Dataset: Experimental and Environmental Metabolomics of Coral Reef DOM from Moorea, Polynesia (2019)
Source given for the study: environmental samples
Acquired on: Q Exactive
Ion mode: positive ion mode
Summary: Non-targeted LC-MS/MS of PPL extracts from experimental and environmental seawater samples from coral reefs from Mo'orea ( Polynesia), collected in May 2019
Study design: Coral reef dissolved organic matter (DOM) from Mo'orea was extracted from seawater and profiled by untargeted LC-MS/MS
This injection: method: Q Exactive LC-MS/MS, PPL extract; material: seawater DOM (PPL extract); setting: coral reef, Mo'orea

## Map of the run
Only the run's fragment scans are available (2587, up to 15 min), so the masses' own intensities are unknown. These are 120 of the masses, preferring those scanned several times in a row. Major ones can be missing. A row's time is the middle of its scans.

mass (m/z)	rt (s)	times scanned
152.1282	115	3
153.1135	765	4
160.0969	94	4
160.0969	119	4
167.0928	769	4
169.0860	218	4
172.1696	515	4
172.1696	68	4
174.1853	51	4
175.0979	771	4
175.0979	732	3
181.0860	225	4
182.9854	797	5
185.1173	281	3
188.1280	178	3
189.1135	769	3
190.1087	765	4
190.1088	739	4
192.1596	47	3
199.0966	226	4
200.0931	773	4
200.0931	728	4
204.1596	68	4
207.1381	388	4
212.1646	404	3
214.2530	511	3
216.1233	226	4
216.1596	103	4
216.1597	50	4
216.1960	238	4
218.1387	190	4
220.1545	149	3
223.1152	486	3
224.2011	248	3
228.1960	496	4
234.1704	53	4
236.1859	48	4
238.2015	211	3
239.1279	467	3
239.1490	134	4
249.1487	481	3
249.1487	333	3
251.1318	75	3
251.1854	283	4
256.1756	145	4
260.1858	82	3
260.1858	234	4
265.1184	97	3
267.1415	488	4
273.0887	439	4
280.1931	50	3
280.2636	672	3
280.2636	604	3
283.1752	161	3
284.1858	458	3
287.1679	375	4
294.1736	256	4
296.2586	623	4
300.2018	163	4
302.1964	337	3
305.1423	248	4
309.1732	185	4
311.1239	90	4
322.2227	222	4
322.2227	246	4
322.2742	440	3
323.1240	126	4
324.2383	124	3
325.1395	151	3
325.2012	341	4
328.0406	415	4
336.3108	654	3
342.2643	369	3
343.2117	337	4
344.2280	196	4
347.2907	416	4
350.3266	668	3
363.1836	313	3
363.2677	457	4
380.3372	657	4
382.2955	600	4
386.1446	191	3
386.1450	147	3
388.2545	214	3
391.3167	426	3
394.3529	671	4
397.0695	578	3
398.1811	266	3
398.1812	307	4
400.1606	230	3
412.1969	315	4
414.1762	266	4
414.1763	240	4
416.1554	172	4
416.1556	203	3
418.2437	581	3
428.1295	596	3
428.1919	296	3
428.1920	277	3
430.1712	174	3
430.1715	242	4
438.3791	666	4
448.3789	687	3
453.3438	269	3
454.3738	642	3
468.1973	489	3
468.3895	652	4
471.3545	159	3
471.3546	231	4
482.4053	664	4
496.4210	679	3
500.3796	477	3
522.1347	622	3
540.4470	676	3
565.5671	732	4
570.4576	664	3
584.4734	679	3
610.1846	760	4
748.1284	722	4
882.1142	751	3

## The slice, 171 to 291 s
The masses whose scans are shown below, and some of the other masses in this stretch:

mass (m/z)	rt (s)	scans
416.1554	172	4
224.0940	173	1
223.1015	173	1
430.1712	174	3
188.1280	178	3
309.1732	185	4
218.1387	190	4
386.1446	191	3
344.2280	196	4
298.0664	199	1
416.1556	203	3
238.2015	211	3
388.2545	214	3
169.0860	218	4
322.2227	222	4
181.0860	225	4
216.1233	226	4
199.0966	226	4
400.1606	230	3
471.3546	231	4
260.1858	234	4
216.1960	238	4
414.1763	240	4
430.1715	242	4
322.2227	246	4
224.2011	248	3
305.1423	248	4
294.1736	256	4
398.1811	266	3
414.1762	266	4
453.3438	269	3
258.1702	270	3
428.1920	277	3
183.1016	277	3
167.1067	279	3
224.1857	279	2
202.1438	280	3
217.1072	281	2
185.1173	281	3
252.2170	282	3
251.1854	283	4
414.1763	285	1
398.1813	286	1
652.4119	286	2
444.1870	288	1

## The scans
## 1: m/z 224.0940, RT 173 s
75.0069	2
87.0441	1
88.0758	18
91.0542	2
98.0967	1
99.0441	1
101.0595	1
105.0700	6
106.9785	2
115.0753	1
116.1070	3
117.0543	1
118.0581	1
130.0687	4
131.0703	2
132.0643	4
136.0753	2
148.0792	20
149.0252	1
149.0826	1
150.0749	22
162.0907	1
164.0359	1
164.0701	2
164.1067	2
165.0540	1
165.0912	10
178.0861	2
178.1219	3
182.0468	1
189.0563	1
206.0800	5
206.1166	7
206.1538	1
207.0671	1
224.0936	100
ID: Fragments with one fitting formula: 116.1070 C6H14NO+, 115.0753 C6H11O2+, 105.0700 C8H9+, 101.0595 C5H9O2+, 91.0542 C7H7+, 88.0758 C4H10NO+. No formula scored well. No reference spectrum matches.

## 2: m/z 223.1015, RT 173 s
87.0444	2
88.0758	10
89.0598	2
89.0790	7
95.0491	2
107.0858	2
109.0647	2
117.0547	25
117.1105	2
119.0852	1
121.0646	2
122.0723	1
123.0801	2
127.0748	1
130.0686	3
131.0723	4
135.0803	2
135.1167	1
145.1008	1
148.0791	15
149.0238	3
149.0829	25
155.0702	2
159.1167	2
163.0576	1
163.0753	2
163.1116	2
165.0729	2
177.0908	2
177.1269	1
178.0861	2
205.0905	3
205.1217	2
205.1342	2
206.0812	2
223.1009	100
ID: Ion formula probably C9H20NOS2+. The selected precursor is its M+1 isotope peak.

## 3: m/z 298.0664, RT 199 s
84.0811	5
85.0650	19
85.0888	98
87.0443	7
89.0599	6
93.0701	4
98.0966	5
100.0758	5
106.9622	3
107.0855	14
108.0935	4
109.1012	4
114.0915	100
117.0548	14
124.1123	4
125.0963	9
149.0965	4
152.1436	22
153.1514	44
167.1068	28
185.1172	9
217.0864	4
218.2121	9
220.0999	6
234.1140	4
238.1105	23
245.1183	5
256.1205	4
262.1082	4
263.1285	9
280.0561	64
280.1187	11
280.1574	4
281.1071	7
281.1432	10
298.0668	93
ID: Neutral losses: H2O to 280.0561. Fragments with one fitting formula: 117.0548 C5H9O3+, 100.0758 C5H10NO+, 89.0599 C4H9O2+, 87.0443 C4H7O2+, 85.0650 C5H9O+, 84.0811 C5H10N+. Formula candidates: C14H17ClNO2S+ 0.49; C11H12N3O7+ 0.18. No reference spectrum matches.

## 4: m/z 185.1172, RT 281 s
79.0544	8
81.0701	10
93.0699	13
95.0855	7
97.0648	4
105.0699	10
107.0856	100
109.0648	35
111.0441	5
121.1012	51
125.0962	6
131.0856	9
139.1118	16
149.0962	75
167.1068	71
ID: Ion C10H17O3+, likely [M+H]+ of C10H16O3; structure open. Confidence 0.94.
Chance of each structure for C10H16O3 [M+H]+:
  3-isopropenyl-6-oxoheptanoic acid, C=C(C)C(CCC(C)=O)CC(=O)O: 16%
  CC(=O)CCCCC1CCC(=O)O1 (in silico): 8%
  something else: 76%
Peak assignments:
  167.1068 C10H15O2+
  149.0962 C10H13O+
  139.1118 C9H15O+
  131.0856 C10H11+
  125.0962 C8H13O+
  121.1012 C9H13+
  111.0441 C6H7O2+
  109.0648 C7H9O+
  107.0856 C8H11+
  105.0699 C8H9+
  97.0648 C6H9O+
  95.0855 C7H11+
  93.0699 C7H9+
  81.0701 C6H9+
  79.0544 C6H7+

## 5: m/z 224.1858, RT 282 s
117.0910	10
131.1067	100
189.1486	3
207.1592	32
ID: Ion C10H26NO4+, likely [M+NH4]+ of C10H22O4; structure open. Confidence 0.99.
Chance of each structure for C10H22O4 [M+NH4]+:
  COCC(C)OCC(C)OCC(C)O: 8%
  3-[3-(3-methoxypropoxy)propoxy]propan-1-ol, COCCCOCCCOCCCO: 7%
  1-[1-(2-methoxypropoxy)propan-2-yloxy]propan-2-ol, COC(C)COCC(C)OCC(C)O: 7%
  1-[2-(2-methoxypropoxy)propoxy]propan-2-ol, COC(C)COC(C)COCC(C)O: 3%
  something else: 75%
Peak assignments:
  207.1592 C10H23O4+
  131.1067 C7H15O2+
  117.0910 C6H13O2+

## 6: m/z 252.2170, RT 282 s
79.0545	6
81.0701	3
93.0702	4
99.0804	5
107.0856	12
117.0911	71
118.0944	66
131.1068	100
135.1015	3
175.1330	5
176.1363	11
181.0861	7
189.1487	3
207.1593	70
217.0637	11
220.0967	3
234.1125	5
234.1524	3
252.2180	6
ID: Ion C12H30NO4+, likely [M+NH4]+ of C12H26O4; structure open. Confidence 0.93.
Peak assignments:
  252.2180 precursor
  207.1593 C10H23O4+
  175.1330 C9H19O3+
  131.1068 C7H15O2+
  117.0911 C6H13O2+
  107.0856 C8H11+
  99.0804 C6H11O+
  93.0702 C7H9+
  79.0545 C6H7+

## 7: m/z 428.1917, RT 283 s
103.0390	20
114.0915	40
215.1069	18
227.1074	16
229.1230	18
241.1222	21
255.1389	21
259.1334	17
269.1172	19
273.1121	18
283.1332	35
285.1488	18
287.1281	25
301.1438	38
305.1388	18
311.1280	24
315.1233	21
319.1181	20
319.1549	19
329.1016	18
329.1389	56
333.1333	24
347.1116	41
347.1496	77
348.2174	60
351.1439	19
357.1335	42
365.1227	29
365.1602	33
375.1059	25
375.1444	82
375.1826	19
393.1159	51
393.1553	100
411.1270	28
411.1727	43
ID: The ion is C20H30NO9+. Confidence 1.00.
Peak assignments:
  393.1553 C20H25O8+
  375.1444 C20H23O7+
  365.1602 C19H25O7+
  365.1227 C18H21O8+
  357.1335 C20H21O6+
  351.1439 C18H23O7+
  347.1496 C19H23O6+
  333.1333 C18H21O6+
  329.1389 C19H21O5+
  329.1016 C18H17O6+
  319.1549 C18H23O5+
  319.1181 C17H19O6+
  315.1233 C18H19O5+
  311.1280 C19H19O4+
  305.1388 C17H21O5+
  301.1438 C18H21O4+
  287.1281 C17H19O4+
  285.1488 C18H21O3+
  283.1332 C18H19O3+
  269.1172 C17H17O3+
  259.1334 C16H19O3+
  255.1389 C17H19O2+
  229.1230 C15H17O2+
  227.1074 C15H15O2+
  215.1069 C14H15O2+
  103.0390 C4H7O3+

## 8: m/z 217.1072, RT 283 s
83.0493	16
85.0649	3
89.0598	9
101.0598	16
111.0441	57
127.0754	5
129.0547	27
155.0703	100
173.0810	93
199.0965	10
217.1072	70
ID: The ion is C10H17O5+. Confidence 0.99.
Peak assignments:
  217.1072 precursor
  199.0965 C10H15O4+
  173.0810 C8H13O4+
  155.0703 C8H11O3+
  129.0547 C6H9O3+
  127.0754 C7H11O2+
  111.0441 C6H7O2+
  101.0598 C5H9O2+
  89.0598 C4H9O2+
  83.0493 C5H7O+

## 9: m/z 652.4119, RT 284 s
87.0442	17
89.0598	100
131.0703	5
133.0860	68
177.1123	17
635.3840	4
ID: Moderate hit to HO-PEG14-OH, OCCOCCOCCOCCOCCOCCOCCOCCOCCOCCOCCOCCOCCOCCO; C28H58O15 as [M+NH4]+. The formula is firmer than the structure.
Peak assignments:
  177.1123 C8H17O4+
  133.0860 C6H13O3+
  131.0703 C6H11O3+
  89.0598 C4H9O2+
  87.0442 C4H7O2+

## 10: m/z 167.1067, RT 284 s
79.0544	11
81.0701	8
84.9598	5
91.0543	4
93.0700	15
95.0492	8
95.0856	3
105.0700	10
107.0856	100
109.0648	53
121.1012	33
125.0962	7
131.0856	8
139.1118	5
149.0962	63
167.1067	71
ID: The ion is C10H15O2+. Possibly formed in the source. Confidence 1.00.
Peak assignments:
  167.1067 precursor
  149.0962 C10H13O+
  139.1118 C9H15O+
  131.0856 C10H11+
  125.0962 C8H13O+
  121.1012 C9H13+
  109.0648 C7H9O+
  107.0856 C8H11+
  105.0700 C8H9+
  95.0492 C6H7O+
  93.0700 C7H9+
  81.0701 C6H9+
  79.0544 C6H7+

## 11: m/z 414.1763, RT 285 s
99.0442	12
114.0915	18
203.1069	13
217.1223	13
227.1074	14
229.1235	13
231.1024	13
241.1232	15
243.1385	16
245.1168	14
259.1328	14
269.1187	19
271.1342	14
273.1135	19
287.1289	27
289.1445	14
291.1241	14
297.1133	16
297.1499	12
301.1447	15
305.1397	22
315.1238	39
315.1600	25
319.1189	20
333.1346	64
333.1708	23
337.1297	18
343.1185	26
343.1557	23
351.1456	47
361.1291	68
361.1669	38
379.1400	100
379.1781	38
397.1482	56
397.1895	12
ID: Ion C19H28NO9+, likely [M+NH4]+ of C19H24O9; structure open. Confidence 0.97.
Peak assignments:
  379.1400 C19H23O8+
  361.1291 C19H21O7+
  343.1185 C19H19O6+
  315.1238 C18H19O5+
  301.1447 C18H21O4+
  297.1133 C18H17O4+
  289.1445 C17H21O4+
  287.1289 C17H19O4+
  259.1328 C16H19O3+
  245.1168 C15H17O3+
  243.1385 C16H19O2+
  241.1232 C16H17O2+
  231.1024 C14H15O3+
  227.1074 C15H15O2+
  217.1223 C14H17O2+
  203.1069 C13H15O2+
  99.0442 C5H7O2+

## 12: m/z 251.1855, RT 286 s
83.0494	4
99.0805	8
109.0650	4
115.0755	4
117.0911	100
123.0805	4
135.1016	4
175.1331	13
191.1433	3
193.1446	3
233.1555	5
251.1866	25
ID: Ion C12H27O5+, likely [M+H]+ of C12H26O5; structure open. Confidence 0.98. Likely class: Organooxygen compounds.
Chance of each structure for C12H26O5 [M+H]+:
  Tetrapropylene glycol, CC(O)COC(C)COC(C)COC(C)CO: 16%
  3-[3-[3-(3-hydroxypropoxy)propoxy]propoxy]propan-1-ol, OCCCOCCCOCCCOCCCO: 7%
  CC(O)COC(C)COCC(C)OCC(C)O: 6%
  CC(O)COCC(C)OC(C)COCC(C)O: 4%
  something else: 67%
Peak assignments:
  251.1866 precursor
  175.1331 C9H19O3+
  117.0911 C6H13O2+
  99.0805 C6H11O+

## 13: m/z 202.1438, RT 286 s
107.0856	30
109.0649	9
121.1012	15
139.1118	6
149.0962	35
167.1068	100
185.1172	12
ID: Comes out with scan 4, and together they fit one molecule, C10H16O3, as [M+H]+ there and [M+NH4]+ here. The ion is then C10H20NO3+.
Chance of each structure for C10H16O3 [M+NH4]+:
  CC(=O)CCCCC1CCC(=O)O1 (in silico): 17%
  CC(=O)CCC1CC(=O)OC1(C)C: 3%
  6,6-dimethyl-5-(2-oxopropyl)oxan-2-one, CC(=O)CC1CCC(=O)OC1(C)C: 3%
  something else: 77%
Peak assignments:
  185.1172 C10H17O3+
  167.1068 C10H15O2+
  149.0962 C10H13O+
  139.1118 C9H15O+
  121.1012 C9H13+
  109.0649 C7H9O+
  107.0856 C8H11+

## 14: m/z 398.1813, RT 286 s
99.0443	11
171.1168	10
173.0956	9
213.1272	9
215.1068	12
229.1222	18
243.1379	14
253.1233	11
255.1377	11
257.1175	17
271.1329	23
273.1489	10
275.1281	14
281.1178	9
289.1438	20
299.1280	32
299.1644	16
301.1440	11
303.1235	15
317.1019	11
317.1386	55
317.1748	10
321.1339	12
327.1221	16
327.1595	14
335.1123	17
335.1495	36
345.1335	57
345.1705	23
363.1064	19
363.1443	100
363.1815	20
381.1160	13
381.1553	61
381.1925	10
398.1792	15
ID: Ion C19H28NO8+, likely [M+NH4]+ of C19H24O8; structure open. Confidence 0.99.
Peak assignments:
  398.1792 precursor
  381.1553 C19H25O8+
  363.1443 C19H23O7+
  345.1335 C19H21O6+
  335.1495 C18H23O6+
  335.1123 C17H19O7+
  327.1221 C19H19O5+
  321.1339 C17H21O6+
  317.1386 C18H21O5+
  317.1019 C17H17O6+
  303.1235 C17H19O5+
  301.1440 C18H21O4+
  299.1280 C18H19O4+
  289.1438 C17H21O4+
  281.1178 C18H17O3+
  275.1281 C16H19O4+
  273.1489 C17H21O3+
  271.1329 C17H19O3+
  257.1175 C16H17O3+
  255.1377 C17H19O2+
  253.1233 C17H17O2+
  243.1379 C16H19O2+
  229.1222 C15H17O2+
  215.1068 C14H15O2+
  213.1272 C15H17O+
  173.0956 C12H13O+
  171.1168 C13H15+
  99.0443 C5H7O2+

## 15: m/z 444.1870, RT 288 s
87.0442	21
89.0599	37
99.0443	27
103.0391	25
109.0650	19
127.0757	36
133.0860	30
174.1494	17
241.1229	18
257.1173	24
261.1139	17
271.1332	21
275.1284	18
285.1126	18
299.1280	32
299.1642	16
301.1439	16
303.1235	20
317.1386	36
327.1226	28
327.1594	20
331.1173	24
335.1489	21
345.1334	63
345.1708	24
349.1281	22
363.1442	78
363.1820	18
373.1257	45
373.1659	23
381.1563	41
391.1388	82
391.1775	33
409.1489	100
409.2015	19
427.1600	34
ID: Ion C20H30NO10+, likely [M+NH4]+ of C20H26O10; structure open. Confidence 0.95.
Peak assignments:
  427.1600 C20H27O10+
  409.1489 C20H25O9+
  391.1388 C20H23O8+
  363.1442 C19H23O7+
  349.1281 C18H21O7+
  345.1334 C19H21O6+
  335.1489 C18H23O6+
  331.1173 C18H19O6+
  327.1226 C19H19O5+
  317.1386 C18H21O5+
  303.1235 C17H19O5+
  301.1439 C18H21O4+
  299.1642 C19H23O3+
  299.1280 C18H19O4+
  285.1126 C17H17O4+
  275.1284 C16H19O4+
  271.1332 C17H19O3+
  241.1229 C16H17O2+
  174.1494 C9H20NO2+
  133.0860 C6H13O3+
  127.0757 C7H11O2+
  109.0650 C7H9O+
  103.0391 C4H7O3+
  99.0443 C5H7O2+
  89.0599 C4H9O2+
  87.0442 C4H7O2+

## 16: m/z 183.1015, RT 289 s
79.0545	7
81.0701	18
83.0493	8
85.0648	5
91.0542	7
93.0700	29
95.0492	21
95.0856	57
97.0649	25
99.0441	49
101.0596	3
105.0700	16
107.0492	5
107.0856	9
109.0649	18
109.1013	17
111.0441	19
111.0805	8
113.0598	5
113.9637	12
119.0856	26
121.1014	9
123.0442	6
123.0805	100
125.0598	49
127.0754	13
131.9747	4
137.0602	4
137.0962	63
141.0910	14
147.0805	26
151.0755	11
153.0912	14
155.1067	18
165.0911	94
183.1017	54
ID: The ion is C10H15O3+. Confidence 1.00.
Peak assignments:
  183.1017 precursor
  165.0911 C10H13O2+
  155.1067 C9H15O2+
  153.0912 C9H13O2+
  151.0755 C9H11O2+
  147.0805 C10H11O+
  141.0910 C8H13O2+
  137.0962 C9H13O+
  137.0602 C8H9O2+
  127.0754 C7H11O2+
  125.0598 C7H9O2+
  123.0805 C8H11O+
  123.0442 C7H7O2+
  121.1014 C9H13+
  119.0856 C9H11+
  113.0598 C6H9O2+
  111.0805 C7H11O+
  111.0441 C6H7O2+
  109.1013 C8H13+
  109.0649 C7H9O+
  107.0856 C8H11+
  107.0492 C7H7O+
  105.0700 C8H9+
  99.0441 C5H7O2+
  97.0649 C6H9O+
  95.0856 C7H11+
  95.0492 C6H7O+
  93.0700 C7H9+
  91.0542 C7H7+
  85.0648 C5H9O+
  83.0493 C5H7O+
  81.0701 C6H9+
  79.0545 C6H7+

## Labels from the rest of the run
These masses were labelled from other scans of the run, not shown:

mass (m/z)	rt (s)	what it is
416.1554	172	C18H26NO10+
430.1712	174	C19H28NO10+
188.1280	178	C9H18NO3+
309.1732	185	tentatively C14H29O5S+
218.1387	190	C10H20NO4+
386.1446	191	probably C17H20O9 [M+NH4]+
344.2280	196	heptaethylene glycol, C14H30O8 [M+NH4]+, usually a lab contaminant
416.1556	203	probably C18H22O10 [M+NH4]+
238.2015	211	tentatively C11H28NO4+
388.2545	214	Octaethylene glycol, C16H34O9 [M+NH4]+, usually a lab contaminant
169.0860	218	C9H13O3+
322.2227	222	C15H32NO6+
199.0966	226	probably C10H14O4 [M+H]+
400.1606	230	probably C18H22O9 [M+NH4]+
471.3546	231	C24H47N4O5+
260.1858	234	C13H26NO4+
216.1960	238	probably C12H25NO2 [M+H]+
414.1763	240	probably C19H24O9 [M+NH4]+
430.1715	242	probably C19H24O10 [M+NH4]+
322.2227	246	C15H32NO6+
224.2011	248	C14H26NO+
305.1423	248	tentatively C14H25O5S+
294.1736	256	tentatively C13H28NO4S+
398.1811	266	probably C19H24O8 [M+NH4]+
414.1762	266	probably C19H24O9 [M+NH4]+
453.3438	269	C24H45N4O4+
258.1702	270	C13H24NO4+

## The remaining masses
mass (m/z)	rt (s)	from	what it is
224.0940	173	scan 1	unknown
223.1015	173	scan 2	perhaps an isotope peak of C9H20NOS2+
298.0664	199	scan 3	unknown
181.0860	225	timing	probably [M+H-H2O]+ of the molecule that gives 199.0966 (C10H14O4)
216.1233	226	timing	probably [M+NH4]+ of the molecule that gives 199.0966 (C10H14O4)
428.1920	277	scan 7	C20H30NO9+
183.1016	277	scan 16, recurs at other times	C10H15O3+ (perhaps background, or a peak's tail)
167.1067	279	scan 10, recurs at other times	C10H15O2+ (perhaps background, or a peak's tail)
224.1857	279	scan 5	probably C10H22O4 [M+NH4]+
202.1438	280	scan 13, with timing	probably [M+NH4]+ of the molecule that gives 185.1173 (C10H16O3)
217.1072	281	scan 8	C10H17O5+
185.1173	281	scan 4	probably C10H16O3 [M+H]+
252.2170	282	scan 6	probably C12H26O4 [M+NH4]+
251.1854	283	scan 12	probably C12H26O5 [M+H]+
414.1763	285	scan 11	probably C19H24O9 [M+NH4]+
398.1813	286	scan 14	probably C19H24O8 [M+NH4]+
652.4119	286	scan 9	tentatively HO-PEG14-OH or an isomer, C28H58O15 [M+NH4]+, usually a lab contaminant
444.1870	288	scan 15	probably C20H26O10 [M+NH4]+

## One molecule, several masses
- At 226 s, 3 masses probably come from one molecule, C10H14O4: 199.0966 [M+H]+, 216.1233 [M+NH4]+ and 181.0860 [M+H-H2O]+.
- At 281 s, 2 masses probably come from one molecule, C10H16O3: 185.1173 [M+H]+ and 202.1438 [M+NH4]+.